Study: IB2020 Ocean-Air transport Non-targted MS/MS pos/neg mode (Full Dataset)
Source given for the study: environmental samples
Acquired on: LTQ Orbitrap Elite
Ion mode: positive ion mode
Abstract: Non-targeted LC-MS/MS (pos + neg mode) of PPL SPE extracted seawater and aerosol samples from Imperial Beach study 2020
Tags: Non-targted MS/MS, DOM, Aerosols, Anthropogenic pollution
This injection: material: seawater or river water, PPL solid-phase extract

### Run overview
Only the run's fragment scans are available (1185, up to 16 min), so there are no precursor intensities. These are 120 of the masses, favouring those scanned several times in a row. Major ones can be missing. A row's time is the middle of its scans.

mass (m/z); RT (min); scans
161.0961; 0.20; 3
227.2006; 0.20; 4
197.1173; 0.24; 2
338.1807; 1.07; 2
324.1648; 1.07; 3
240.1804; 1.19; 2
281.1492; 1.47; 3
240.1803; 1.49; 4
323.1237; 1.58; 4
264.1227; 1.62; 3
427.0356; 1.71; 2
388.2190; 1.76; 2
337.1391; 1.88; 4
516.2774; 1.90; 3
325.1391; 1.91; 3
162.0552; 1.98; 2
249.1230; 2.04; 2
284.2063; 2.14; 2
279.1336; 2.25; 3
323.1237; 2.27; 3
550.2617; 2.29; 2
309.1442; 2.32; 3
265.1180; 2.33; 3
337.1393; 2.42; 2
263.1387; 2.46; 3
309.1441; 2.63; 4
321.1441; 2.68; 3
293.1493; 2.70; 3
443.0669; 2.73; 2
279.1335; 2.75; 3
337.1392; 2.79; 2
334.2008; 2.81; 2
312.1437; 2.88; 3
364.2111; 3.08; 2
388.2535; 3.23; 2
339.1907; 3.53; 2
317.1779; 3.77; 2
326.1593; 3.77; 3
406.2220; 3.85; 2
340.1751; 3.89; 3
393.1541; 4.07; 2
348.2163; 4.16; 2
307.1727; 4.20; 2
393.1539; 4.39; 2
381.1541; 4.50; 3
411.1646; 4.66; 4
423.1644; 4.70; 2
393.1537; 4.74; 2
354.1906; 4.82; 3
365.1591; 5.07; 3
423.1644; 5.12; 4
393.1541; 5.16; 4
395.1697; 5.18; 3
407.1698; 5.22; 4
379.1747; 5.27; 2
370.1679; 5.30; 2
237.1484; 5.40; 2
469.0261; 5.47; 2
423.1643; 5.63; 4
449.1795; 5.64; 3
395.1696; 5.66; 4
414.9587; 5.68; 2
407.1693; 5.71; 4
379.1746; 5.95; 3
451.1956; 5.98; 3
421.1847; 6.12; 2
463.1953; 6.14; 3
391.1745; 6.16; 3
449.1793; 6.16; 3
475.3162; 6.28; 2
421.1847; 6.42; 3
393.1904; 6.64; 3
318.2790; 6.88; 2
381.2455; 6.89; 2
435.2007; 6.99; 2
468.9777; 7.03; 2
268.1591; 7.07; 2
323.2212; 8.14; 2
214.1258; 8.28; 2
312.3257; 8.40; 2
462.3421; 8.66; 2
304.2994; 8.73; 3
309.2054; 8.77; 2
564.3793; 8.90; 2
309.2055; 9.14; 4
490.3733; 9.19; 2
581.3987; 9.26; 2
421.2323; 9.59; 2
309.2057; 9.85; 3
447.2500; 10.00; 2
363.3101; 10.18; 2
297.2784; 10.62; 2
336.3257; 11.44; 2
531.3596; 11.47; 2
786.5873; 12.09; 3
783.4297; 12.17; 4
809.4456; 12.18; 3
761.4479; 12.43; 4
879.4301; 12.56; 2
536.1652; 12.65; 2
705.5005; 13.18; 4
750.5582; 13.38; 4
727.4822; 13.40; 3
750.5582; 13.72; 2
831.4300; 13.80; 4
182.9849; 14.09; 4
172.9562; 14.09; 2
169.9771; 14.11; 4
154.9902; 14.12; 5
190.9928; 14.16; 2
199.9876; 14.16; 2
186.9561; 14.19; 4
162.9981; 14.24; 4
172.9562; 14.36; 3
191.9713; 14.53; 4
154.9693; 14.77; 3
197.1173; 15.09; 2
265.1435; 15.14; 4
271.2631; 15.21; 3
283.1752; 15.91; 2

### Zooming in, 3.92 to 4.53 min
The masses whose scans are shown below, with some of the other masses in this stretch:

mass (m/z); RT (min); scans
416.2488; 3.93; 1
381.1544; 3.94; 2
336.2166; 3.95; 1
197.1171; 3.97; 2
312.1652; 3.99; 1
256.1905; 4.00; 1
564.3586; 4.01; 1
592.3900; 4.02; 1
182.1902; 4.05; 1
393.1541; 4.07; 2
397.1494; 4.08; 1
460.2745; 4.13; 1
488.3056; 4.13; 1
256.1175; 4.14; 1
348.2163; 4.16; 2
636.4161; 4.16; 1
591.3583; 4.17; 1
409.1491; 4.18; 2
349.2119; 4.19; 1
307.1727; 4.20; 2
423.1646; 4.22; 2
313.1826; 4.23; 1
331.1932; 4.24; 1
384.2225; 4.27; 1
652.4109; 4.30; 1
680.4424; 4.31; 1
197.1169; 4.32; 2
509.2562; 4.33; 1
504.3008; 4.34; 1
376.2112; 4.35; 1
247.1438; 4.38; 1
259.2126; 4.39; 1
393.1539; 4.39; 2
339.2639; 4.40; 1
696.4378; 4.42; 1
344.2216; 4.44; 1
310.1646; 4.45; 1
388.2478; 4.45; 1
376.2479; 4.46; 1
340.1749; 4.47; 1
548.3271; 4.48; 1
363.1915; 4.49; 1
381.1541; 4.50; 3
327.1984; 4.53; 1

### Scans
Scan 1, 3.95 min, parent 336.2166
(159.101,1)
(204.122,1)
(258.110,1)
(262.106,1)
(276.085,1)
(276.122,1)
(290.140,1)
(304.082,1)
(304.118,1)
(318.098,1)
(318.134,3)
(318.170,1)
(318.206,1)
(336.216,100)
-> Likely calcium adduct ion: CaC13H34N3O4+. Confidence 0.58.

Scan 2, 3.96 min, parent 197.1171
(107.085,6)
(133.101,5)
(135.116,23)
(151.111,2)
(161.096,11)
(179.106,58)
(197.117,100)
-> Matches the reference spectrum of Loliolide. Formula C11H16O3, ion [M+H]+, structure CC1(C)CC(O)CC2(C)OC(=O)C=C12. Belongs to Organoheterocyclic compounds / Benzofurans.
Fragment ions:
197.117 C11H17O3+ (precursor)
179.106 C11H15O2+
161.096 C11H13O+
151.111 C10H15O+
135.116 C10H15+
133.101 C10H13+
107.085 C8H11+

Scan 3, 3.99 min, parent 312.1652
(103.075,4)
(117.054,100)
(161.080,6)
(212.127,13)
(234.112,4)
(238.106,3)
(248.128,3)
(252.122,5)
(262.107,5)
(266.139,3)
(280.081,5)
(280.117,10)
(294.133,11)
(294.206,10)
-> Ion C12H26NO8+, likely [M+NH4]+ of C12H22O8; structure open. Confidence 0.97. Class: Carboxylic acids and derivatives.
Fragment ions:
212.127 C11H18NO3+
161.080 C7H13O4+
117.054 C5H9O3+
Chance of each structure for C12H22O8 [M+NH4]+:
COC(=O)COCCOCCOCCOCC(=O)OC: 0.23
CC(O)C(=O)OCCOCCOCCOC(=O)C(C)O: 0.09
O=C(O)CCOCCOCCOCCOCCC(=O)O: 0.09
COCC(=O)OCCOCCOCCOC(=O)COC: 0.09
other: 0.50

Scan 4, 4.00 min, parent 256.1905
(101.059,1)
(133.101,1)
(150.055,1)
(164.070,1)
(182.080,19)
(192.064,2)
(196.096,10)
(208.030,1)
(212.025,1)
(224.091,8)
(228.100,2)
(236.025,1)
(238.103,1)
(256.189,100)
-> Best ion formula, uncertain: C14H26NO3+. This spectrum alone may not be enough to confirm it.

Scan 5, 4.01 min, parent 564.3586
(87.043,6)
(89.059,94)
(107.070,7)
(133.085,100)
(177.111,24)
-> Best structure, with high confidence: dodecaethylene glycol, OCCOCCOCCOCCOCCOCCOCCOCCOCCOCCOCCOCCO (C24H50O13, [M+NH4]+). Confidence 0.97. Class: Organooxygen compounds.
Fragment ions:
177.111 C8H17O4+ from *CCOCCOCCOCCO
133.085 C6H13O3+ from *CCOCCOCCO
107.070 C4H11O3+ from *OCCOCCO
89.059 C4H9O2+ from *CCOCCO
87.043 C4H7O2+
Chance of each structure for C24H50O13 [M+NH4]+:
dodecaethylene glycol, OCCOCCOCCOCCOCCOCCOCCOCCOCCOCCOCCOCCO: 0.97
other: 0.03

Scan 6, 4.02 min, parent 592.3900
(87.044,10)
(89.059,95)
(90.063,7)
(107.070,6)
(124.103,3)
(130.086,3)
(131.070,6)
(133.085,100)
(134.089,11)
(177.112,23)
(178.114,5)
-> Ion C26H58NO13+, likely [M+NH4]+ of C26H54O13; structure open. Confidence 0.76. Class: Organooxygen compounds.
Fragment ions:
177.112 C8H17O4+
133.085 C6H13O3+
131.070 C6H11O3+
107.070 C4H11O3+
89.059 C4H9O2+
87.044 C4H7O2+
Chance of each structure for C26H54O13 [M+NH4]+:
CCOCCOCCOCCOCCOCCOCCOCCOCCOCCOCCOCCOCCO: 0.43
OCCOCCOCCOCCOCCOCCCCOCCOCCOCCOCCOCCOCCO: 0.05
other: 0.52

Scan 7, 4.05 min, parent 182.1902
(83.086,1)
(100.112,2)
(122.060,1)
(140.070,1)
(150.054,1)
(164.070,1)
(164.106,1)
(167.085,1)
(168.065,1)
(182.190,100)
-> Best ion formula, uncertain: C12H24N+.

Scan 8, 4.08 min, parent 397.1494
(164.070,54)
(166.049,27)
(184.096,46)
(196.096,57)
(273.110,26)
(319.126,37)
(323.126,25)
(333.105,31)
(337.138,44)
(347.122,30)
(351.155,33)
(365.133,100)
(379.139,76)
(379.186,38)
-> Likely calcium adduct ion: CaC14H28N3O6Na+. Confidence 0.60.

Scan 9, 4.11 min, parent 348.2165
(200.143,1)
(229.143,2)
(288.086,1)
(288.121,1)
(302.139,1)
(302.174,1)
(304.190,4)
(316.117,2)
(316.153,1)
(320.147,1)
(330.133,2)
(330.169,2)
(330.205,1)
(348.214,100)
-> Composition C20H30NO4+; not identified further. A better scan would help confirm this.

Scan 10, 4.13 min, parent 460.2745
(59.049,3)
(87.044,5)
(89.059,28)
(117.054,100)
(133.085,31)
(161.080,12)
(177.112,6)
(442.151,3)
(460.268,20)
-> Likely COC(=O)COCCOCCOCCOCCOCCOCCOCCOCCO (C19H38O11, [M+NH4]+). Confidence 0.74. Class: Carboxylic acids and derivatives.
Fragment ions:
460.268 C19H42NO11+ (precursor)
177.112 C8H17O4+ from *CCOCCOCCOCCO
161.080 C7H13O4+
133.085 C6H13O3+ from *CCOCCOCCO
117.054 C5H9O3+
89.059 C4H9O2+ from *CCOCCO
87.044 C4H7O2+
Chance of each structure for C19H38O11 [M+NH4]+:
COC(=O)COCCOCCOCCOCCOCCOCCOCCOCCO: 0.74
O=C(O)CCOCCOCCOCCOCCOCCOCCOCCOCCO: 0.05
other: 0.21

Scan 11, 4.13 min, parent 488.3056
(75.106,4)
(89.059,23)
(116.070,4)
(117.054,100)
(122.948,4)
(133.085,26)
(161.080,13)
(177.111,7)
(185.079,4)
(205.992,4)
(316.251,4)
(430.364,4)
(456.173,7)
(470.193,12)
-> Ion C21H46NO11+, likely [M+NH4]+ of C21H42O11; structure open. Confidence 0.96. Class: Carboxylic acids and derivatives.
Fragment ions:
177.111 C8H17O4+
161.080 C7H13O4+
133.085 C6H13O3+
117.054 C5H9O3+
89.059 C4H9O2+
Chance of each structure for C21H42O11 [M+NH4]+:
CCOCCOCCOCCOCCOCCOCCOCCOCCOCC(=O)OC: 0.40
CCOC(=O)CCOCCOCCOCCOCCOCCOCCOCCOCCO: 0.25
other: 0.35

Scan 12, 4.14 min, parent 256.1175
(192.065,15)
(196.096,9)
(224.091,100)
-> Composition C12H18NO5+; not identified further. Confidence 1.00.
Fragment ions:
224.091 C11H14NO4+
196.096 C10H14NO3+
192.065 C10H10NO3+

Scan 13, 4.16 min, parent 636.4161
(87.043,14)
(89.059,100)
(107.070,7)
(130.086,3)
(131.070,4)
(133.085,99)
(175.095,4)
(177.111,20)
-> Ion C28H62NO14+, likely [M+NH4]+ of C28H58O14; structure open. Confidence 0.94. Class: Organooxygen compounds.
Fragment ions:
177.111 C8H17O4+
133.085 C6H13O3+
131.070 C6H11O3+
107.070 C4H11O3+
89.059 C4H9O2+
87.043 C4H7O2+
Chance of each structure for C28H58O14 [M+NH4]+:
CCOCCOCCOCCOCCOCCOCCOCCOCCOCCOCCOCCOCCOCCO: 0.19
OCCOCCOCCOCCOCCOCCOCCCCOCCOCCOCCOCCOCCOCCO (in silico): 0.13
other: 0.68

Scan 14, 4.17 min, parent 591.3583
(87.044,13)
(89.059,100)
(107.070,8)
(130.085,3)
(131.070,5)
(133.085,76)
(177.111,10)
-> Level 3: C26H54O14 | [M+H]+ | HO-PEG13-OH or isomer | OCCOCCOCCOCCOCCOCCOCCOCCOCCOCCOCCOCCOCCO.
Fragment ions:
177.111 C8H17O4+
133.085 C6H13O3+
131.070 C6H11O3+
89.059 C4H9O2+
87.044 C4H7O2+

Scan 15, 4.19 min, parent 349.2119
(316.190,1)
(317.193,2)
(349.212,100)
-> Composition C19H29N2O4+; not identified further. A better scan would help confirm this.

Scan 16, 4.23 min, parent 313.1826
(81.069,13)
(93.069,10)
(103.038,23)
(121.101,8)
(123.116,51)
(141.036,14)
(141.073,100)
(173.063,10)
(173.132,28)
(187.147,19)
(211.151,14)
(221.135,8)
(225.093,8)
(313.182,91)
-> Formula candidates: C17H29O3S+ 0.90. If C17H29O3S+: assigned ions: 225.093 C12H17O2S+, 221.135 C14H21S+, 211.151 C13H23S+, 187.147 C14H19+, 173.132 C13H17+, 173.063 C8H13O2S+, 141.073 C8H13S+, 141.036 C7H9OS+, 123.116 C9H15+, 121.101 C9H13+, 103.038 C4H7O3+, 93.069 C7H9+, 81.069 C6H9+. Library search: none.

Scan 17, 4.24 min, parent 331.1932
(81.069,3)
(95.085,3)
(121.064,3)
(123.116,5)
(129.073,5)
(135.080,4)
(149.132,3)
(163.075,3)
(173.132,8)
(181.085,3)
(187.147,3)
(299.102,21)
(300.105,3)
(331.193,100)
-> Low-mass fragments fit 173.132 C13H17+, 149.132 C11H17+, 123.116 C9H15+, 121.064 C8H9O+, 95.085 C7H11+, 81.069 C6H9+. No confident formula. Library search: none.

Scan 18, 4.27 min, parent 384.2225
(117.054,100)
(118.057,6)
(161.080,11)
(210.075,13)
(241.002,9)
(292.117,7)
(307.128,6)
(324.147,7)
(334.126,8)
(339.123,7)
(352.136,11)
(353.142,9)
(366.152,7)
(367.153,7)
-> Low-mass fragments fit 161.080 C7H13O4+, 117.054 C5H9O3+. No confident formula. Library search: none.

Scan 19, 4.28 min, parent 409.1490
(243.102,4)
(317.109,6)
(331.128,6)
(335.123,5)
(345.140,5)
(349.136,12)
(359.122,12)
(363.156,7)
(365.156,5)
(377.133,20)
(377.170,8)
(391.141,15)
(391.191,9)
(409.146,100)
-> Best ion formula, uncertain: C20H25O9+.

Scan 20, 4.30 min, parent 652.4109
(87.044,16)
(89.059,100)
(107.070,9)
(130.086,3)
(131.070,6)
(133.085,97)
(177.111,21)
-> Tentative: HO-PEG14-OH (C28H58O15, [M+NH4]+), OCCOCCOCCOCCOCCOCCOCCOCCOCCOCCOCCOCCOCCOCCO, or a close isomer.
Fragment ions:
177.111 C8H17O4+
133.085 C6H13O3+
131.070 C6H11O3+
89.059 C4H9O2+
87.044 C4H7O2+

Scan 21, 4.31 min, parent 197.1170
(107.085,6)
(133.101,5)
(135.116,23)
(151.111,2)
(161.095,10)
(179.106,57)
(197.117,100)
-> Neutral formula C11H16O3 ([M+H]+); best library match Loliolide, SMILES CC1(C)CC(O)CC2(C)OC(=O)C=C12. Compound class: Benzofurans.
Fragment ions:
197.117 C11H17O3+ (precursor)
179.106 C11H15O2+
161.095 C11H13O+
151.111 C10H15O+
135.116 C10H15+
133.101 C10H13+
107.085 C8H11+

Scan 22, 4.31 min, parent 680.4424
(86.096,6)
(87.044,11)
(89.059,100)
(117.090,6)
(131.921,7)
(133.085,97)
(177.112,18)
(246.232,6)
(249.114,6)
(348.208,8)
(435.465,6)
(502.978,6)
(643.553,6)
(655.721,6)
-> Tentatively OCCOCCOCCOCCOCCOCCOCCCCOCCOCCOCCOCCOCCOCCOCCO or a related isomer (C30H62O15, [M+NH4]+). Confidence 0.51. Class: Organooxygen compounds.
Fragment ions:
133.085 C6H13O3+
117.090 C6H13O2+
89.059 C4H9O2+
87.044 C4H7O2+

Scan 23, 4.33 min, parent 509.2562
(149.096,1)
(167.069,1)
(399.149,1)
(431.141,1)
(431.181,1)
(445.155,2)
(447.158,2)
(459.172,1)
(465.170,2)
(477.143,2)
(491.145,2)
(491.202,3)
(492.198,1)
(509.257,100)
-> Composition C21H42NaO12+; not identified further. This ion alone may not settle the call.

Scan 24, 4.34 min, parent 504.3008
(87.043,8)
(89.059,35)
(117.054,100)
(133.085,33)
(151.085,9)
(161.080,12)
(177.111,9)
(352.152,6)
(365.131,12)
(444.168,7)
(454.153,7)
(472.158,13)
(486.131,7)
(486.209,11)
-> Composition C21H46NO12+; not identified further. Confidence 0.98. Class: Carboxylic acids and derivatives.
Fragment ions:
177.111 C8H17O4+
161.080 C7H13O4+
133.085 C6H13O3+
117.054 C5H9O3+
89.059 C4H9O2+
87.043 C4H7O2+
Chance of each structure for C21H42O12 [M+NH4]+:
O=C(O)CCOCCOCCOCCOCCOCCOCCOCCOCCOCCO: 0.14
COC(=O)COCCOCCOCCOCCOCCOCCOCCOCCOCCO: 0.07
other: 0.79

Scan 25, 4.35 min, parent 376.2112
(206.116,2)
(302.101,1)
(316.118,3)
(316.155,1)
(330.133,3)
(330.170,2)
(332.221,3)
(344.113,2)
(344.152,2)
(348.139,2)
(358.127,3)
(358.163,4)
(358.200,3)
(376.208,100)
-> Reads as metal adduct ion. Confidence 0.59.

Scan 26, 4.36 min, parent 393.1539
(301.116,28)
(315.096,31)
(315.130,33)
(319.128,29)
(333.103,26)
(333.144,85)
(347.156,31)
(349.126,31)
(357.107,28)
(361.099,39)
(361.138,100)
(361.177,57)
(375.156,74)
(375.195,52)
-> Composition C20H25O8+; not identified further. A better scan would help confirm this.

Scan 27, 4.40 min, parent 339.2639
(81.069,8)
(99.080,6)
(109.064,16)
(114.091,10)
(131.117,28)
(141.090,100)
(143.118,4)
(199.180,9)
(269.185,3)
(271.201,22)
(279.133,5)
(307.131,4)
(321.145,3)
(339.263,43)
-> Ion C19H35N2O3+, likely [M+H]+ of C19H34N2O3; structure open. Confidence 0.84.
Fragment ions:
339.263 C19H35N2O3+ (precursor)
271.201 C14H27N2O3+
199.180 C11H23N2O+
141.090 C8H13O2+
131.117 C6H15N2O+
114.091 C6H12NO+
109.064 C7H9O+
99.080 C6H11O+
81.069 C6H9+

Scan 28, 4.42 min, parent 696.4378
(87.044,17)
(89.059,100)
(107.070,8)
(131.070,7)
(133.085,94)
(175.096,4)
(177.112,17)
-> Likely HO-PEG15-OH, OCCOCCOCCOCCOCCOCCOCCOCCOCCOCCOCCOCCOCCOCCOCCO (C30H62O16, [M+NH4]+). Confidence 0.89. Class: Organooxygen compounds.
Fragment ions:
177.112 C8H17O4+ from *CCOCCOCCOCCO
133.085 C6H13O3+ from *CCOCCOCCO
131.070 C6H11O3+
107.070 C4H11O3+ from *OCCOCCO
89.059 C4H9O2+ from *CCOCCO
87.044 C4H7O2+
Chance of each structure for C30H62O16 [M+NH4]+:
HO-PEG15-OH, OCCOCCOCCOCCOCCOCCOCCOCCOCCOCCOCCOCCOCCOCCOCCO: 0.89
other: 0.11

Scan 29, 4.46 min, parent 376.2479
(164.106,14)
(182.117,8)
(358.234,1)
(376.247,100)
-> Composition C22H34NO4+; not identified further. Confidence 0.99.
Fragment ions:
376.247 C22H34NO4+ (precursor)
182.117 C10H16NO2+
164.106 C10H14NO+

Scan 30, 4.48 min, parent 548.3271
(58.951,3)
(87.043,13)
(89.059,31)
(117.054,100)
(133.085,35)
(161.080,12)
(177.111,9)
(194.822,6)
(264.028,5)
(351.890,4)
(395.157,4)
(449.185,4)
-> Likely COC(=O)COCCOCCOCCOCCOCCOCCOCCOCCOCCOCCO (C23H46O13, [M+NH4]+). Confidence 0.73. Class: Carboxylic acids and derivatives.
Fragment ions:
177.111 C8H17O4+ from *CCOCCOCCOCCO
161.080 C7H13O4+
133.085 C6H13O3+ from *CCOCCOCCO
117.054 C5H9O3+
89.059 C4H9O2+ from *CCOCCO
87.043 C4H7O2+
Chance of each structure for C23H46O13 [M+NH4]+:
COC(=O)COCCOCCOCCOCCOCCOCCOCCOCCOCCOCCO: 0.73
O=C(O)CCOCCOCCOCCOCCOCCOCCOCCOCCOCCOCCO: 0.04
other: 0.23

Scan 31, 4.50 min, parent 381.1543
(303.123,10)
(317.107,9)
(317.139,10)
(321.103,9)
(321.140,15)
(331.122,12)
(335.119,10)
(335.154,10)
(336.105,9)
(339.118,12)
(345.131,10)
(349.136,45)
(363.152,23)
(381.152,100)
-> Composition C19H25O8+; not identified further. A better scan would help confirm this.

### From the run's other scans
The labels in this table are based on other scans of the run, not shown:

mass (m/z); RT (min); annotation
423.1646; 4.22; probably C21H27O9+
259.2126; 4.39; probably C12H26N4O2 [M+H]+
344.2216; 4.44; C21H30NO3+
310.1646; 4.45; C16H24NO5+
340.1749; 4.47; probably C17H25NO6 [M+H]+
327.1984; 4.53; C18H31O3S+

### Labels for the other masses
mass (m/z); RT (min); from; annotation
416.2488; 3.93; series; probably a PEG-type polymer or detergent, in a series with steps of C2H4O
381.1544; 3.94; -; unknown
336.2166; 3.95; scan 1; probably a calcium adduct ion
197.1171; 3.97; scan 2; putatively Loliolide, C11H16O3 [M+H]+
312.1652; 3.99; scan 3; probably C12H22O8 [M+NH4]+
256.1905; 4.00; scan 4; tentatively C14H26NO3+
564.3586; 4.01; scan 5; dodecaethylene glycol, C24H50O13 [M+NH4]+, usually a lab contaminant
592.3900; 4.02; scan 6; probably C26H54O13 [M+NH4]+, in a PEG-type series, so probably a contaminant
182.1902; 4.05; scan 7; tentatively C12H24N+
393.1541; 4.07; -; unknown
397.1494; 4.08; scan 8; probably a calcium adduct ion
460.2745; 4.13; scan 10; likely COC(=O)COCCOCCOCCOCCOCCOCCOCCOCCO, C19H38O11 [M+NH4]+, usually a lab contaminant
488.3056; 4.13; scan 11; probably C21H42O11 [M+NH4]+
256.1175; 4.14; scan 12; C12H18NO5+
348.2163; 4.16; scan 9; probably C20H30NO4+
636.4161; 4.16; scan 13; probably C28H58O14 [M+NH4]+, in a PEG-type series, so probably a contaminant
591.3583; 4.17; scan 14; tentatively HO-PEG13-OH or an isomer, C26H54O14 [M+H]+, usually a lab contaminant
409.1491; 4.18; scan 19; tentatively C20H25O9+
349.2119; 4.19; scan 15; probably C19H29N2O4+
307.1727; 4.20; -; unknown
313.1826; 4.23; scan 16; unknown
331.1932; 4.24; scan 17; unknown
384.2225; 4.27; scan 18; unknown
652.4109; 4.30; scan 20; tentatively HO-PEG14-OH or an isomer, C28H58O15 [M+NH4]+, usually a lab contaminant
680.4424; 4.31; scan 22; tentatively OCCOCCOCCOCCOCCOCCOCCCCOCCOCCOCCOCCOCCOCCOCCO or an isomer, C30H62O15 [M+NH4]+, usually a lab contaminant
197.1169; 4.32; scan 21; putatively Loliolide, C11H16O3 [M+H]+
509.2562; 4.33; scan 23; probably C21H42NaO12+
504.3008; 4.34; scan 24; C21H46NO12+, in a PEG-type series, so probably a contaminant
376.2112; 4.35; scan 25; probably a metal adduct ion
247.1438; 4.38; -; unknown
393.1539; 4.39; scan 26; probably C20H25O8+
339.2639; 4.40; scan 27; probably C19H34N2O3 [M+H]+
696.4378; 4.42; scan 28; likely HO-PEG15-OH, C30H62O16 [M+NH4]+, usually a lab contaminant
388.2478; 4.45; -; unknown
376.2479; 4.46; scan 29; C22H34NO4+
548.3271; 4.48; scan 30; likely COC(=O)COCCOCCOCCOCCOCCOCCOCCOCCOCCOCCO, C23H46O13 [M+NH4]+, usually a lab contaminant
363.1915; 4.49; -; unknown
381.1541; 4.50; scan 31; probably C19H25O8+